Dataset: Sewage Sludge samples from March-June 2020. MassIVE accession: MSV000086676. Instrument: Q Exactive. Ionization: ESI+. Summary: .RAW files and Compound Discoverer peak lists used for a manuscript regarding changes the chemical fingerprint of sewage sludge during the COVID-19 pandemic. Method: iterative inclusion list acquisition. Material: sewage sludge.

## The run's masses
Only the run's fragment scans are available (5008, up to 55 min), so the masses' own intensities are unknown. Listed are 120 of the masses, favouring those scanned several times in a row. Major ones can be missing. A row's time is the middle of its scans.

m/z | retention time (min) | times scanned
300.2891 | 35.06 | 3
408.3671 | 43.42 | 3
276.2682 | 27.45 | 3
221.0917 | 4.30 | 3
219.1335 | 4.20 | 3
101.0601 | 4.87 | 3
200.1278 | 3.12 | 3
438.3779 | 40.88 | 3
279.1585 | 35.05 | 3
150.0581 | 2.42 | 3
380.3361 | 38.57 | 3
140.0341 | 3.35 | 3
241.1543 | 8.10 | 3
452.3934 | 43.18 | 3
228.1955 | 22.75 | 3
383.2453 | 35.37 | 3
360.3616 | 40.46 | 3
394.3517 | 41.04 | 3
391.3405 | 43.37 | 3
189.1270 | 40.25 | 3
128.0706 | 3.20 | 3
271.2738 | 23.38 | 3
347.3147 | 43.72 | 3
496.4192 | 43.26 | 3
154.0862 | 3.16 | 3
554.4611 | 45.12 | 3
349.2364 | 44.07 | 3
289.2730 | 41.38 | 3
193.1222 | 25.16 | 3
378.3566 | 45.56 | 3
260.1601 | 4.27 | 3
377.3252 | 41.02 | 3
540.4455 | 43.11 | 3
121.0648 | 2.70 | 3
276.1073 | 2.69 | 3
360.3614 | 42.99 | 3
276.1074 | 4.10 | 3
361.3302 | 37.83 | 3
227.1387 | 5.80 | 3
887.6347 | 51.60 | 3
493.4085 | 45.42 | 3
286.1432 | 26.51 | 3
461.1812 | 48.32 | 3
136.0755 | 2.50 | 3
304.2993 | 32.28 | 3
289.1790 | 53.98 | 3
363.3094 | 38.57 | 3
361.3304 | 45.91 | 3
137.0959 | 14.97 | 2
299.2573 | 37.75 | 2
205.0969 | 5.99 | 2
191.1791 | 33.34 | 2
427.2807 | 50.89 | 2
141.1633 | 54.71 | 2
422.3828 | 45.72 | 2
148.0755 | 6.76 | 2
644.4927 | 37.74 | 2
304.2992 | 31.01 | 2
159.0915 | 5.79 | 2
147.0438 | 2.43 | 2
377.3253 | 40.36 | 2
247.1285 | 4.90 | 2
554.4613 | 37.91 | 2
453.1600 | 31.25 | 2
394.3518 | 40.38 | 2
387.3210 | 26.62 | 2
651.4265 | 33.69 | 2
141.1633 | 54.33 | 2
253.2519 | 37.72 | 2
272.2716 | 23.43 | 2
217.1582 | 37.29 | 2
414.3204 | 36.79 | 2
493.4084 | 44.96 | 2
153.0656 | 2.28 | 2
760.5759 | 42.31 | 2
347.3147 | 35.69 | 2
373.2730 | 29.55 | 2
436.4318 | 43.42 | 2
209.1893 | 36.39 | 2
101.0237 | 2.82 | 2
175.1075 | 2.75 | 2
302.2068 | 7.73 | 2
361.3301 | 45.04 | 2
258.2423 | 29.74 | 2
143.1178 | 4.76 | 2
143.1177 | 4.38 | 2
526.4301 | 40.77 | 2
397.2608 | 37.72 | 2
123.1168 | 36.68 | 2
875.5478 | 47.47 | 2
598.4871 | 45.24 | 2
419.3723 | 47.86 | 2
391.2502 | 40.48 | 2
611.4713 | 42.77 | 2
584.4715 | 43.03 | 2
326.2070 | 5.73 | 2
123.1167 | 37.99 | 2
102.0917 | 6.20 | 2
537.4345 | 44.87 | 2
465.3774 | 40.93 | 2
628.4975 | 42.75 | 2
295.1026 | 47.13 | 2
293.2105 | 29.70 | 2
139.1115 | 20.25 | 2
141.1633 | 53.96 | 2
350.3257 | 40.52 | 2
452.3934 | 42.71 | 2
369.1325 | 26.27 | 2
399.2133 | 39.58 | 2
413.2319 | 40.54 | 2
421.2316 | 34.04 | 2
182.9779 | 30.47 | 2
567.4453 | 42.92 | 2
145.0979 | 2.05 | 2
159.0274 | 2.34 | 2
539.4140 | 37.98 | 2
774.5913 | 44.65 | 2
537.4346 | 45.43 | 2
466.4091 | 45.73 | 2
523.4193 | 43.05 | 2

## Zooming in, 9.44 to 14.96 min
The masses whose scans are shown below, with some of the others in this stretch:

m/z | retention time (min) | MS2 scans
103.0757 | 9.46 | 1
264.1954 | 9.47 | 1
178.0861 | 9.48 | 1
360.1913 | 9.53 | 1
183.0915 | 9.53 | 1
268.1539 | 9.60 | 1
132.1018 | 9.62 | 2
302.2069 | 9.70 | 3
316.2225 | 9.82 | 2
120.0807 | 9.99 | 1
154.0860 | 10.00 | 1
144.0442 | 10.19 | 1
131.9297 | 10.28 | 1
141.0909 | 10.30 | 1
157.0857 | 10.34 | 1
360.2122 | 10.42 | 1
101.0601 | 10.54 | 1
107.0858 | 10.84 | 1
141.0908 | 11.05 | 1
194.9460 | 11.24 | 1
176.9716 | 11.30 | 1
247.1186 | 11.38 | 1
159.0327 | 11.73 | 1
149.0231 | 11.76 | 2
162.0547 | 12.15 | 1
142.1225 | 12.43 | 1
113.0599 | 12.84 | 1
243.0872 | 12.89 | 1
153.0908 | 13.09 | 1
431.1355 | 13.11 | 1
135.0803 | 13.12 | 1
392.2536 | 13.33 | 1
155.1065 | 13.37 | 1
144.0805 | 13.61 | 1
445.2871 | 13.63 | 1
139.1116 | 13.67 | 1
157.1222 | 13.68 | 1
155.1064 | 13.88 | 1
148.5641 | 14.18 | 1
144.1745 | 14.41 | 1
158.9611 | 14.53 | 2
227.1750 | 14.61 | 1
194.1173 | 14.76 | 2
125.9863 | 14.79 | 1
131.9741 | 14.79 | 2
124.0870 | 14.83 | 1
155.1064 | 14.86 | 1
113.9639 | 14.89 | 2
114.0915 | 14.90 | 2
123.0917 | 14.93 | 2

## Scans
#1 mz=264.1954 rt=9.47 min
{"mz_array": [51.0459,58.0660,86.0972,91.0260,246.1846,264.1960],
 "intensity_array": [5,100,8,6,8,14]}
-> C16H26NO2+; most likely C16H25NO2 as [M+H]+. No structure assigned. Confidence 0.90.
Annotated peaks: 264.1960: precursor; 86.0972: C5H12N+ (C11H14O2 lost); 58.0660: C3H8N+
Structure candidates for C16H25NO2 [M+H]+, most likely first: Tramadol, COc1cccc(C2(O)CCCCC2CN(C)C)c1 (0.44); COc1ccc(C2(O)CCCCC2CN(C)C)cc1 (0.05); Desvenlafaxine, CN(C)CC(c1ccc(O)cc1)C1(O)CCCCC1 (0.04); something else (0.47)

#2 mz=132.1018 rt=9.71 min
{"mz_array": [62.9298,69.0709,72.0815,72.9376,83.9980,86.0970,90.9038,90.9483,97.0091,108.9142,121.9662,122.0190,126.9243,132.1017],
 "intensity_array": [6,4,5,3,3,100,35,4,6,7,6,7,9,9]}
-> C6H14NO2+; most likely C6H13NO2 as [M+H]+. No structure assigned. Confidence 0.99. Class: Carboxylic acids and derivatives.
Annotated peaks: 132.1017: precursor; 86.0970: C5H12N+ (CH2O2 lost); 72.0815: C4H10N+ (C2H4O2 lost); 69.0709: C5H9+ (CH5NO2 lost)
Structure candidates for C6H13NO2 [M+H]+, most likely first: Leucine, CC(C)CC(N)C(=O)O (0.28); Isoleucine, CCC(C)C(N)C(=O)O (0.10); something else (0.62)

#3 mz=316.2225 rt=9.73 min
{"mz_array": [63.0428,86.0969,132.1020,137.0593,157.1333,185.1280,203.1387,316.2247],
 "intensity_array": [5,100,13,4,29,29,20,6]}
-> C15H30N3O4+; most likely C15H29N3O4 as [M+H]+. No structure assigned. Confidence 1.00.
Annotated peaks: 316.2247: precursor; 203.1387: C9H19N2O3+ (C6H11NO lost); 185.1280: C9H17N2O2+ (C6H13NO2 lost); 157.1333: C8H17N2O+ (C7H13NO3 lost); 137.0593: C8H9O2+; 132.1020: C6H14NO2+ (C9H16N2O2 lost); 86.0969: C5H12N+
Structure candidates for C15H29N3O4 [M+H]+, most likely first: Leu-Ala-Leu, CC(C)CC(N)C(=O)NC(C)C(=O)NC(CC(C)C)C(=O)O (0.13); something else (0.87)

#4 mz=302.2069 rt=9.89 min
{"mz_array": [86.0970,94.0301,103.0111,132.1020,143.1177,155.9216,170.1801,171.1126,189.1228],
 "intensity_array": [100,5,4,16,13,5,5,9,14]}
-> C14H28N3O4+; most likely C14H27N3O4 as [M+H]+. No structure assigned. Confidence 0.96.
Annotated peaks: 189.1228: C8H17N2O3+ (C6H11NO lost); 171.1126: C8H15N2O2+ (C6H13NO2 lost); 143.1177: C7H15N2O+ (C7H13NO3 lost); 132.1020: C6H14NO2+ (C8H14N2O2 lost); 86.0970: C5H12N+
Structure candidates for C14H27N3O4 [M+H]+, most likely first: CC(C)CC(N)C(=O)NCC(=O)NC(CC(C)C)C(=O)O (0.13); Leu-Gly-Ile, CCC(C)C(NC(=O)CNC(=O)C(N)CC(C)C)C(=O)O (0.08); Ile-Gly-Leu, CCC(C)C(N)C(=O)NCC(=O)NC(CC(C)C)C(=O)O (0.07); Ile-Gly-Ile, CCC(C)C(N)C(=O)NCC(=O)NC(C(=O)O)C(C)CC (0.05); something else (0.67)

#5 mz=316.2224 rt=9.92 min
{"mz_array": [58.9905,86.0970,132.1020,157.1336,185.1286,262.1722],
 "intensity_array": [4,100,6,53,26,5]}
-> C15H30N3O4+; most likely C15H29N3O4 as [M+H]+. No structure assigned. Confidence 0.98.
Annotated peaks: 185.1286: C9H17N2O2+ (C6H13NO2 lost); 157.1336: C8H17N2O+ (C7H13NO3 lost); 132.1020: C6H14NO2+ (C9H16N2O2 lost); 86.0970: C5H12N+
Structure candidates for C15H29N3O4 [M+H]+, most likely first: Ala-Ile-Ile, CCC(C)C(NC(=O)C(NC(=O)C(C)N)C(C)CC)C(=O)O (0.08); Ala-Ile-Leu, CCC(C)C(NC(=O)C(C)N)C(=O)NC(CC(C)C)C(=O)O (0.06); Ala-Leu-Ile, CCC(C)C(NC(=O)C(CC(C)C)NC(=O)C(C)N)C(=O)O (0.05); Ala-Leu-Leu, CC(C)CC(NC(=O)C(CC(C)C)NC(=O)C(C)N)C(=O)O (0.03); something else (0.78)

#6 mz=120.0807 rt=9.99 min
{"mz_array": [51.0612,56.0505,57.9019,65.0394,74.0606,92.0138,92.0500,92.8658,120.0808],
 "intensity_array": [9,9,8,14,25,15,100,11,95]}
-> Composition C8H10N+; not identified further. A better scan would help confirm this. Confidence 0.98.
Annotated peaks: 120.0808: precursor; 92.0500: C6H6N+ (C2H4 lost); 65.0394: C5H5+ (C3H5N lost); 56.0505: C3H6N+ (C5H4 lost)

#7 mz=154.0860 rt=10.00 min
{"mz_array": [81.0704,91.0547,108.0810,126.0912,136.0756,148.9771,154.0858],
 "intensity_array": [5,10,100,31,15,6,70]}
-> Composition C8H12NO2+; not identified further. Confidence 1.00.
Annotated peaks: 154.0858: precursor; 136.0756: C8H10NO+ (H2O lost); 126.0912: C7H12NO+ (CO lost); 108.0810: C7H10N+ (CH2O2 lost); 91.0547: C7H7+ (CH5NO2 lost); 81.0704: C6H9+ (C2H3NO2 lost)

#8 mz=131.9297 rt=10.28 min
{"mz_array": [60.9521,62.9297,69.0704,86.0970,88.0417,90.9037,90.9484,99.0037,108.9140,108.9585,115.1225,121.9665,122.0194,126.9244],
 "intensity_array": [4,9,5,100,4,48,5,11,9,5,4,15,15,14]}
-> Likely inorganic or metal-containing ion. Confidence 0.80.

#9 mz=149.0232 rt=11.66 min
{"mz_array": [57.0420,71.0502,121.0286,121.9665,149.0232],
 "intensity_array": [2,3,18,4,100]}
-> Composition C8H5O3+; not identified further. Confidence 0.94.
Annotated peaks: 149.0232: precursor; 121.0286: C7H5O2+ (CO lost)

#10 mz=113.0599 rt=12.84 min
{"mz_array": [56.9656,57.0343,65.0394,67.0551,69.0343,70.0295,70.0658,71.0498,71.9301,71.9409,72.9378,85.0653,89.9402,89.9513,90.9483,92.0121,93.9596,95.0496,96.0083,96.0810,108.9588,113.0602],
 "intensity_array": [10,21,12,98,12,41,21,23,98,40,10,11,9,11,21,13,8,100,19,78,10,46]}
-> Losses from the precursor: H2O to 95.0496, CO to 85.0653, C2H2O to 71.0498, CH2O2 to 67.0551. Fragments with one fitting formula: 95.0496 C6H7O+, 85.0653 C5H9O+, 71.0498 C4H7O+. No formula scored well. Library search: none.

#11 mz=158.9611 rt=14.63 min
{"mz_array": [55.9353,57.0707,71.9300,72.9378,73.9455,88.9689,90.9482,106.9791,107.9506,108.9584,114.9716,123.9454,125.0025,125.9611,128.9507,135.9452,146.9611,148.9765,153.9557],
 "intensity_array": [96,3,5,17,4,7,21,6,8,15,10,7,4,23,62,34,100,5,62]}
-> Likely inorganic or metal-containing ion. Confidence 0.80.

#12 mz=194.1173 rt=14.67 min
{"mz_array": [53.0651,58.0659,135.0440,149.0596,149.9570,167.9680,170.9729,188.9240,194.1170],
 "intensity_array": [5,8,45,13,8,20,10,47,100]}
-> Composition C11H16NO2+; not identified further.

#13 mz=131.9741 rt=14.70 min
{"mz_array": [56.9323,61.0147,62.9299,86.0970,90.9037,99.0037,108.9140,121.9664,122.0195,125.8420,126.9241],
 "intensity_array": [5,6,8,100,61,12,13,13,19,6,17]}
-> Likely inorganic or metal-containing ion. A better scan would help confirm this. Confidence 0.76.

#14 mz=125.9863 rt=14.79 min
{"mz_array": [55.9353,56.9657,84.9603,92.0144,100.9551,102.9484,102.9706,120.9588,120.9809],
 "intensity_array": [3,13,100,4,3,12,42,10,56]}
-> Likely inorganic or metal-containing ion. Confidence 0.80.

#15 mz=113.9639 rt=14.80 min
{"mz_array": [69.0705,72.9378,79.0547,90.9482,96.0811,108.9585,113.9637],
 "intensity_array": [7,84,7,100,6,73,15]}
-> Likely iron adduct ion: FeC2H4NO+. Confidence 0.97.

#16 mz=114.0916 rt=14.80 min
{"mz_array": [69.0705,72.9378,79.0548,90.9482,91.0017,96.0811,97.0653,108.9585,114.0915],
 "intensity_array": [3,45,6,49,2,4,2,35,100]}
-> Tentative composition C6H12NO+. Some main peaks are unassigned, so the spectrum may be mixed.

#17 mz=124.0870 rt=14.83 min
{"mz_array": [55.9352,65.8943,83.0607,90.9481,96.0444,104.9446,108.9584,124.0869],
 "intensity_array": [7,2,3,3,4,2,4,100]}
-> Tentative composition C6H10N3+. A better scan would help confirm this.

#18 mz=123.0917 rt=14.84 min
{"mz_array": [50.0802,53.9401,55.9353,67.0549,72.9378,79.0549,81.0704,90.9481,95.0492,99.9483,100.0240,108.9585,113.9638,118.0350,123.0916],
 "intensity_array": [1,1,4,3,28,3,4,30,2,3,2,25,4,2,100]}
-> Tentative composition C7H11N2+. This spectrum alone may not be enough to confirm it.

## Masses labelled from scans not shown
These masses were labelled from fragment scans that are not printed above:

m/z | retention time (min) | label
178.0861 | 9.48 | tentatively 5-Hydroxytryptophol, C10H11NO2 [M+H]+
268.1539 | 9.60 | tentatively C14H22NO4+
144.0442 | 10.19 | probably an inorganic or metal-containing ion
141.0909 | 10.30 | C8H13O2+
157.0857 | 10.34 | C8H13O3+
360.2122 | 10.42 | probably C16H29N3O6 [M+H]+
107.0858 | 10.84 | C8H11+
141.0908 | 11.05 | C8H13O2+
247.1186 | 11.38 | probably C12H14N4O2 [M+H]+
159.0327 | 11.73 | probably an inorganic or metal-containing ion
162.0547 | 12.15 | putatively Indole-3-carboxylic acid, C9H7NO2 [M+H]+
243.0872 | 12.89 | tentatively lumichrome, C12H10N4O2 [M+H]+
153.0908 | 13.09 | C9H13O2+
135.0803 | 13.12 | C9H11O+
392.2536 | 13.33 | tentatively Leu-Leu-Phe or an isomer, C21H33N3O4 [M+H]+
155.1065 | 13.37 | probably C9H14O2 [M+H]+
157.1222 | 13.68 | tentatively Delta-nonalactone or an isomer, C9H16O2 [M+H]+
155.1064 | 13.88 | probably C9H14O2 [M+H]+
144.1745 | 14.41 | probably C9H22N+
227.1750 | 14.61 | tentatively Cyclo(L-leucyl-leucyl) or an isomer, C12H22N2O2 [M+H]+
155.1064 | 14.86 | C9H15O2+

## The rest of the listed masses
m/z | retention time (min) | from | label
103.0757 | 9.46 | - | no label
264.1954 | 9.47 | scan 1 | probably C16H25NO2 [M+H]+
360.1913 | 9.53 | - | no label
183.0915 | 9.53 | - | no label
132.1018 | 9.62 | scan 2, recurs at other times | probably C6H13NO2 [M+H]+ (perhaps background, or a peak's tail)
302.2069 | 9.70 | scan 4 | probably C14H27N3O4 [M+H]+
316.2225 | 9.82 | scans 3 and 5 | probably C15H29N3O4 [M+H]+
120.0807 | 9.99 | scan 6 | probably C8H10N+
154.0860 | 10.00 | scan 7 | C8H12NO2+
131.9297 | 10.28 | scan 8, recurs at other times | probably an inorganic or metal-containing ion (perhaps background, or a peak's tail)
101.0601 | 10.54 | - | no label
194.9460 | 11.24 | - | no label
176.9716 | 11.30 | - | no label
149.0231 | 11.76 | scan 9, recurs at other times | C8H5O3+ (perhaps background, or a peak's tail)
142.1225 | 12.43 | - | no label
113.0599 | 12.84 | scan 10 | no label
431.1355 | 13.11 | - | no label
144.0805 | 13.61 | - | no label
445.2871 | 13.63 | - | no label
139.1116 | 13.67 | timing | probably [M+H-H2O]+ of the molecule that gives 157.1222 (tentatively Delta-nonalactone or an isomer)
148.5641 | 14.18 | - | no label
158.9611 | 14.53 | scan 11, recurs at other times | probably an inorganic or metal-containing ion (perhaps background, or a peak's tail)
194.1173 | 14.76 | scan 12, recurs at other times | probably C11H16NO2+ (perhaps background, or a peak's tail)
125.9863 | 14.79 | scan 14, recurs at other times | probably an inorganic or metal-containing ion (perhaps background, or a peak's tail)
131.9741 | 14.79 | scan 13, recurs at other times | probably an inorganic or metal-containing ion (perhaps background, or a peak's tail)
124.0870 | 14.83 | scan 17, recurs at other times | tentatively C6H10N3+ (perhaps background, or a peak's tail)
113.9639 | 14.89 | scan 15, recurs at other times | probably an iron adduct ion (perhaps background, or a peak's tail)
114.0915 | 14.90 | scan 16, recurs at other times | tentatively C6H12NO+ (the spectrum may be mixed) (perhaps background, or a peak's tail)
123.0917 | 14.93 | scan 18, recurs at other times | tentatively C7H11N2+ (perhaps background, or a peak's tail)

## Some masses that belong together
- At 13.68 min, 2 masses probably come from one molecule, tentatively Delta-nonalactone or an isomer (C9H16O2): 157.1222 [M+H]+ and 139.1116 [M+H-H2O]+.